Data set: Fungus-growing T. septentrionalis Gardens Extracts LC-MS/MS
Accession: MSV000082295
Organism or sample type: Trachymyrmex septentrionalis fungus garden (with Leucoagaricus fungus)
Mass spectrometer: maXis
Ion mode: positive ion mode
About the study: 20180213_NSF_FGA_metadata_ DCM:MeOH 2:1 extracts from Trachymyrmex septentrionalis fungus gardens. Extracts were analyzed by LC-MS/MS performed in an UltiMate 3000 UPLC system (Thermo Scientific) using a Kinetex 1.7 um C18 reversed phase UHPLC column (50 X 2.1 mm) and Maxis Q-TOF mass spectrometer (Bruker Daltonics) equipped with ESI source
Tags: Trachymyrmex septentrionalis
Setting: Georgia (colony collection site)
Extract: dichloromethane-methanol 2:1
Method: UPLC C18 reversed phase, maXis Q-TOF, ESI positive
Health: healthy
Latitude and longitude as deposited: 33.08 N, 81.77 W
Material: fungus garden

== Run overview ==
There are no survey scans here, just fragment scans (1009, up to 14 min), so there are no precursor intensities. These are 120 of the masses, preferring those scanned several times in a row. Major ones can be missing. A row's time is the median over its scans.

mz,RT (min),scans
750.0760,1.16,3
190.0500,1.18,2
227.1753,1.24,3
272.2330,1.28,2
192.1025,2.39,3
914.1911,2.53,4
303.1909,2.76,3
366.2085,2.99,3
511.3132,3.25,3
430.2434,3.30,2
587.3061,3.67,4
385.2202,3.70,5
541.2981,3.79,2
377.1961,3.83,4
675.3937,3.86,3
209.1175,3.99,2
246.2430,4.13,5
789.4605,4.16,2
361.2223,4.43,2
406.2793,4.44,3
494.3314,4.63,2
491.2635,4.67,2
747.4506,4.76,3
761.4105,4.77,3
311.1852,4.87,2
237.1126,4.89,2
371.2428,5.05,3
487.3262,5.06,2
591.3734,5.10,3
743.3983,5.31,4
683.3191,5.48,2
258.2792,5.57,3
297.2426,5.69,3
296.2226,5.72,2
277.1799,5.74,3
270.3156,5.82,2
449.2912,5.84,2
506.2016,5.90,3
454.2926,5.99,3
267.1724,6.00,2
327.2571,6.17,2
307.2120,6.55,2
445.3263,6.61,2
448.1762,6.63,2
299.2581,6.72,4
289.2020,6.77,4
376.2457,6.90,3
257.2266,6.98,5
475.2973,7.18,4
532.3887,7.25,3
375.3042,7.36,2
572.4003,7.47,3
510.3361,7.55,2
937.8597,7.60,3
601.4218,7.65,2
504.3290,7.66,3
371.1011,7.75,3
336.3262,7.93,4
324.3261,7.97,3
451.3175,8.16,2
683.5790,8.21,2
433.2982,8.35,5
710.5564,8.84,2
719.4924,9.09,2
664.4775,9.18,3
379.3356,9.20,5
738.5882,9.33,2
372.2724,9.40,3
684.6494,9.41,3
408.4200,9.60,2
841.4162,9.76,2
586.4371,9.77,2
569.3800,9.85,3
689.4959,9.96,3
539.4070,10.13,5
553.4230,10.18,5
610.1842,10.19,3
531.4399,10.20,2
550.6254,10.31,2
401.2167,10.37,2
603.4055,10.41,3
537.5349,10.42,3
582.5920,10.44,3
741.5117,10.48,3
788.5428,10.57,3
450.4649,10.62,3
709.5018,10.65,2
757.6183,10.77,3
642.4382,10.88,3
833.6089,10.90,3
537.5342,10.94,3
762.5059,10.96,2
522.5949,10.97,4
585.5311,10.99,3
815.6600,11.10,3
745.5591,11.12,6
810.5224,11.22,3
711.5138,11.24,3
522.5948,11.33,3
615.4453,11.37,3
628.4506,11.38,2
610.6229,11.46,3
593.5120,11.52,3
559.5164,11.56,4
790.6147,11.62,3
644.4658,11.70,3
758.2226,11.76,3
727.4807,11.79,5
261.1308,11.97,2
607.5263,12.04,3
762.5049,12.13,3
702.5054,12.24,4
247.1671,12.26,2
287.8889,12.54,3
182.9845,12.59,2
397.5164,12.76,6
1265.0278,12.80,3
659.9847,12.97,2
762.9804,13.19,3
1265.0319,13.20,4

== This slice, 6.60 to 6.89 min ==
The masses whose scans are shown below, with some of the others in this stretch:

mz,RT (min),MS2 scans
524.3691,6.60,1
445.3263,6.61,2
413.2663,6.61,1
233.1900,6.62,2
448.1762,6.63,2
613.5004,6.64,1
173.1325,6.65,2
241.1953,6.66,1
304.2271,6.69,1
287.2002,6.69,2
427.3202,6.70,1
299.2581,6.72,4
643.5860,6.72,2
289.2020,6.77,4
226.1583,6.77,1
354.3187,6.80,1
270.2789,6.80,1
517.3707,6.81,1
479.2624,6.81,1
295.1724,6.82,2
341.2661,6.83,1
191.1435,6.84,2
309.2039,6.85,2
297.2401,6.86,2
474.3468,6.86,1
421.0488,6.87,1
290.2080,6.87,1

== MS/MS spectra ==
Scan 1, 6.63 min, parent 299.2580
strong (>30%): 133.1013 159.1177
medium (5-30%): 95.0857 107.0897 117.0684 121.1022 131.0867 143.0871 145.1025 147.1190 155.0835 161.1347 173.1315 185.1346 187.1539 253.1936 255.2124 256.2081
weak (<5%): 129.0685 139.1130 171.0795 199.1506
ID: The ion is C18H35O3+. Estimated probability 0.97.
Peak formulas, by exact mass:
  95.0857 C7H11+
  121.1022 C9H13+
  131.0867 C10H11+
  133.1013 C10H13+
  139.1130 C9H15O+
  145.1025 C11H13+
  159.1177 C12H15+

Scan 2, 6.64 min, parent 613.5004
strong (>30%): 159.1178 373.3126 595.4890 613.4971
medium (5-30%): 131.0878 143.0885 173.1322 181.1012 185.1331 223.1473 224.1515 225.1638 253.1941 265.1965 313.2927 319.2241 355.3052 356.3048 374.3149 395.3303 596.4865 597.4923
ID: Mass differences fit H2O to 595.4890. Fragments with one fitting formula: 159.1178 C12H15+. No confident formula. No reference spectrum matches.

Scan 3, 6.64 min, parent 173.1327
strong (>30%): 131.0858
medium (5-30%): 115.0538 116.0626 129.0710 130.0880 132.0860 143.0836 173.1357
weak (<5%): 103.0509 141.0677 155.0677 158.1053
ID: The ion is C13H17+. Estimated probability 1.00.
Candidates for C13H18O [M+H-H2O]+, with the chance of each:
  4-(4-propan-2-ylphenyl)but-3-en-2-ol, CC(O)C=Cc1ccc(C(C)C)cc1 6%
  2-(5,6,7,8-tetrahydronaphthalen-2-yl)propan-2-ol, CC(C)(O)c1ccc2c(c1)CCCC2 5%
  something else 89%
Peak formulas, by exact mass:
  115.0538 C9H7+ loss of C4H10
  116.0626 C9H8+•
  129.0710 C10H9+ loss of C3H8
  131.0858 C10H11+ loss of C3H6

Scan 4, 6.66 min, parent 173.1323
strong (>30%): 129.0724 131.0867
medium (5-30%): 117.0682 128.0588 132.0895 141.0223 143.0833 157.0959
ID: The ion is C13H17+. A better scan would help confirm this.

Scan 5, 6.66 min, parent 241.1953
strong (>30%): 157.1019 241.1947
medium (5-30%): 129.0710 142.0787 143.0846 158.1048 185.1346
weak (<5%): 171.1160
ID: The ion is C18H25+. Estimated probability 1.00.
Peak formulas, by exact mass:
  129.0710 C10H9+
  142.0787 C11H10+•
  157.1019 C12H13+ loss of C6H12
  171.1160 C13H15+ loss of C5H10
  241.1947 C18H25+ (precursor)

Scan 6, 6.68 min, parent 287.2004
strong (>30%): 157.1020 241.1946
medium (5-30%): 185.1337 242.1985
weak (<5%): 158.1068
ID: Ion formula probably C19H27O2+. Estimated probability 0.61.
Peak formulas, by exact mass:
  157.1020 C12H13+
  185.1337 C14H17+
  241.1946 C18H25+ loss of CH2O2

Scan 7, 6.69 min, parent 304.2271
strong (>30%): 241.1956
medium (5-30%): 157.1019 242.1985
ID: Ion formula probably C19H30NO2+. A better scan would help confirm this. Estimated probability 0.88.
Peak formulas, by exact mass:
  157.1019 C12H13+
  241.1956 C18H25+ loss of CH5NO2

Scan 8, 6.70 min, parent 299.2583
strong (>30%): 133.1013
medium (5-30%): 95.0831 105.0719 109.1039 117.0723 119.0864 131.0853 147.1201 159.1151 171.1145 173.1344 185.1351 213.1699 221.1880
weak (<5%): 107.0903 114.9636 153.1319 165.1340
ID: The ion is C18H35O3+. Estimated probability 0.94.
Peak formulas, by exact mass:
  119.0864 C9H11+
  131.0853 C10H11+
  133.1013 C10H13+

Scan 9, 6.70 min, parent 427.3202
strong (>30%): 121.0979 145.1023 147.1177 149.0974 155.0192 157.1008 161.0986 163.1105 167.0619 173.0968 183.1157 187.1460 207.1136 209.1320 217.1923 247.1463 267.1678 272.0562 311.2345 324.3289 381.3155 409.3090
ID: The ion is C28H43O3+. Some main peaks are unassigned, so the spectrum may be mixed.

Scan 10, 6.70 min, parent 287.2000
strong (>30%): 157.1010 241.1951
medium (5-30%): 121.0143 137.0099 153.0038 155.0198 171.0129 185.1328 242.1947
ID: Ion formula probably C19H27O2+. This ion alone may not settle the call. Estimated probability 0.82.
Peak formulas, by exact mass:
  157.1010 C12H13+
  185.1328 C14H17+
  241.1951 C18H25+ loss of CH2O2

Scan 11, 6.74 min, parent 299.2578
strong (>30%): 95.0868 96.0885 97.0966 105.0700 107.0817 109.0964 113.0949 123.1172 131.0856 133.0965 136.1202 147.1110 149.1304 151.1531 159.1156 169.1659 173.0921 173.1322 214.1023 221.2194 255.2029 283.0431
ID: Ion formula probably C18H35O3+. Some main peaks are unassigned, so the spectrum may be mixed.

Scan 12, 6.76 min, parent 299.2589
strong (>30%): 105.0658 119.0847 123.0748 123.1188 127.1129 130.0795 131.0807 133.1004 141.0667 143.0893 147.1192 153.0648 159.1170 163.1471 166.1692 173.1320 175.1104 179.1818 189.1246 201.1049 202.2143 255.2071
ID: Ion formula probably C18H35O3+. Some main peaks are unassigned, so the spectrum may be mixed.

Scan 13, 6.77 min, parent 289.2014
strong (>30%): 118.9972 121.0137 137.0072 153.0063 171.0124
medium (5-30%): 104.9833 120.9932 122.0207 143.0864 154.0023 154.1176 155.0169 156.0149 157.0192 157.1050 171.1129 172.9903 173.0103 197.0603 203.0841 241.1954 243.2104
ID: Fragments with one fitting formula: 143.0864 C11H11+. No confident formula. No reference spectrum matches.

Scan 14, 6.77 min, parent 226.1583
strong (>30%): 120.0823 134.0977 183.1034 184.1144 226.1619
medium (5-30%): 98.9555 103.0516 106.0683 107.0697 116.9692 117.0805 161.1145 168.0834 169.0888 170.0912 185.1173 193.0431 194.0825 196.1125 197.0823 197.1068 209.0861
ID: Fragments with one fitting formula: 134.0977 C9H12N+. No confident formula. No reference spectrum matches.

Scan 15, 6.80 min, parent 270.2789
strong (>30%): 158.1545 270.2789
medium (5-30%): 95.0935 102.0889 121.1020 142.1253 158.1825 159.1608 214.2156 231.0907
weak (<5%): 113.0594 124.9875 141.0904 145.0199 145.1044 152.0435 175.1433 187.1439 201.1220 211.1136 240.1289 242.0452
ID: C17H36NO+; most likely C17H35NO as [M+H]+. No structure assigned. Estimated probability 0.82.
Candidates for C17H35NO [M+H]+, with the chance of each:
  N-octylnonanamide, CCCCCCCCNC(=O)CCCCCCCC 17%
  N-dodecylpentanamide, CCCCCCCCCCCCNC(=O)CCCC 9%
  something else 74%
Peak formulas, by exact mass:
  121.1020 C9H13+
  158.1545 C9H20NO+
  214.2156 C13H28NO+ loss of C4H8
  270.2789 C17H36NO+ (precursor)

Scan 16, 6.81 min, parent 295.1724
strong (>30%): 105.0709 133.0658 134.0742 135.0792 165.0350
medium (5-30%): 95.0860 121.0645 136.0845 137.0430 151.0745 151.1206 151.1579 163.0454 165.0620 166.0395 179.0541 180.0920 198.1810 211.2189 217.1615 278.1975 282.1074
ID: Fragments with one fitting formula: 105.0709 C8H9+, 95.0860 C7H11+. No confident formula. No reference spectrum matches.

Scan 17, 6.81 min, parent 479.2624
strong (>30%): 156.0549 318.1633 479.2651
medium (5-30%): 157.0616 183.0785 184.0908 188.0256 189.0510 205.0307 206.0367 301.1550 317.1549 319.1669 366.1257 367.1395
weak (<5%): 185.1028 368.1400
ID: Ion formula probably C25H44NaO3S2+. Estimated probability 0.65.
Peak formulas, by exact mass:
  157.0616 C9H10NaO+
  189.0510 C9H10NaO3+
  317.1549 C17H26NaO2S+
  318.1633 C17H27NaO2S+•
  367.1395 C17H28NaO3S2+
  479.2651 C25H44NaO3S2+ (precursor)

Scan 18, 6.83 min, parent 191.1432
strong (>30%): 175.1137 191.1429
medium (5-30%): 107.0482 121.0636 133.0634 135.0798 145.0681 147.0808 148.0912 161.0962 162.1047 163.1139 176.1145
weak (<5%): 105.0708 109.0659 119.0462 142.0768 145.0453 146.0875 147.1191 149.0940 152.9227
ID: Ion formula probably C13H19O+. A better scan would help confirm this.

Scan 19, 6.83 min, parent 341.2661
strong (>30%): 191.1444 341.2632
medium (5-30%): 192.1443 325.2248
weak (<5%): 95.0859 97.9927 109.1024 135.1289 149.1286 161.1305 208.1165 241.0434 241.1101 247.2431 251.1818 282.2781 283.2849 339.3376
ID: Fragments with one fitting formula: 109.1024 C8H13+, 95.0859 C7H11+. No confident formula. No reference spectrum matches.

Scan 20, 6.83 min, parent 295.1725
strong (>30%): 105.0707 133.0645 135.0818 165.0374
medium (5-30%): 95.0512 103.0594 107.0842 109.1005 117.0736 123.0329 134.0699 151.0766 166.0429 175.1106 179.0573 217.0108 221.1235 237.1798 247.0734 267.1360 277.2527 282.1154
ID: Ion formula probably C17H27O2S+. Estimated probability 0.57.
Peak formulas, by exact mass:
  105.0707 C8H9+
  109.1005 C8H13+
  117.0736 C6H13S+
  133.0645 C9H9O+
  135.0818 C9H11O+
  151.0766 C9H11O2+
  165.0374 C9H9OS+
  175.1106 C12H15O+

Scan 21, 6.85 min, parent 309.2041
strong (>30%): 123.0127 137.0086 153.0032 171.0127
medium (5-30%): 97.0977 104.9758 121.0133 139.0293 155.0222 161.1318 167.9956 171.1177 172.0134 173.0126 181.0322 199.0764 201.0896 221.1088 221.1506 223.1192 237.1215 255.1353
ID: No confident formula. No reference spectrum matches.

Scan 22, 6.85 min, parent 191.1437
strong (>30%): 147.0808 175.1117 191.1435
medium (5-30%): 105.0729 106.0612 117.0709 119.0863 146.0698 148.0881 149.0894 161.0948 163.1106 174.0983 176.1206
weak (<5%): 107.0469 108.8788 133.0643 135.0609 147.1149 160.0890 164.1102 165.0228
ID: Ion formula probably C13H19O+. A better scan would help confirm this. Estimated probability 0.78.
Peak formulas, by exact mass:
  117.0709 C9H9+ loss of C4H10O
  119.0863 C9H11+ loss of C4H8O
  133.0643 C9H9O+ loss of C4H10
  147.0808 C10H11O+ loss of C3H8
  148.0881 C10H12O+•
  163.1106 C11H15O+ loss of C2H4
  175.1117 C12H15O+ loss of CH4
  176.1206 C12H16O+•
  191.1435 C13H19O+ (precursor)

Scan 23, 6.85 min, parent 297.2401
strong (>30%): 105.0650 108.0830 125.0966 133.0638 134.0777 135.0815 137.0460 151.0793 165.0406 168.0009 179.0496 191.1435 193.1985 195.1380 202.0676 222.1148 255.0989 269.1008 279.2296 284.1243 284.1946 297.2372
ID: Mass differences fit H2O to 279.2296. No confident formula. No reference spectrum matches.

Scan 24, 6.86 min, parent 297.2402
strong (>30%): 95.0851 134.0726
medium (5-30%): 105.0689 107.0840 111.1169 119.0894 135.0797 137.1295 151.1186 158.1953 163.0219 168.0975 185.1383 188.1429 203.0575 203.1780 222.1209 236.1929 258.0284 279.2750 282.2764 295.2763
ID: Fragments with one fitting formula: 111.1169 C8H15+. Ranked ion formulas (unconfirmed): C18H33O3+, score 0.15. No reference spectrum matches.

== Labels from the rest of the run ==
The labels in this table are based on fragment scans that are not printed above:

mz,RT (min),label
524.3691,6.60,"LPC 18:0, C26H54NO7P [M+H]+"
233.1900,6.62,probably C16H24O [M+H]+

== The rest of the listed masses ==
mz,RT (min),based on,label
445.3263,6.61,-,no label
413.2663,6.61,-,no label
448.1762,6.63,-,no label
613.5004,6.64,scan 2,no label
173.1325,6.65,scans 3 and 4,C13H17+
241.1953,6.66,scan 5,C18H25+
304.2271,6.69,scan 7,tentatively C19H30NO2+
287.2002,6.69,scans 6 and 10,tentatively C19H27O2+
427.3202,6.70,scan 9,probably C28H43O3+ (the spectrum may be mixed)
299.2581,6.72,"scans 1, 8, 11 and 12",C18H35O3+
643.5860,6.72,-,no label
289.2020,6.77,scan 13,no label
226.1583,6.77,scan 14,no label
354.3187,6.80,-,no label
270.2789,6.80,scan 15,probably C17H35NO [M+H]+
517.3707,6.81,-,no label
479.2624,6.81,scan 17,tentatively C25H44NaO3S2+
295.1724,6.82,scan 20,tentatively C17H27O2S+
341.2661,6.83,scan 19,no label
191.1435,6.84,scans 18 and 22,tentatively C13H19O+
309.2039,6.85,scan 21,no label
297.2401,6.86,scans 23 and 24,no label
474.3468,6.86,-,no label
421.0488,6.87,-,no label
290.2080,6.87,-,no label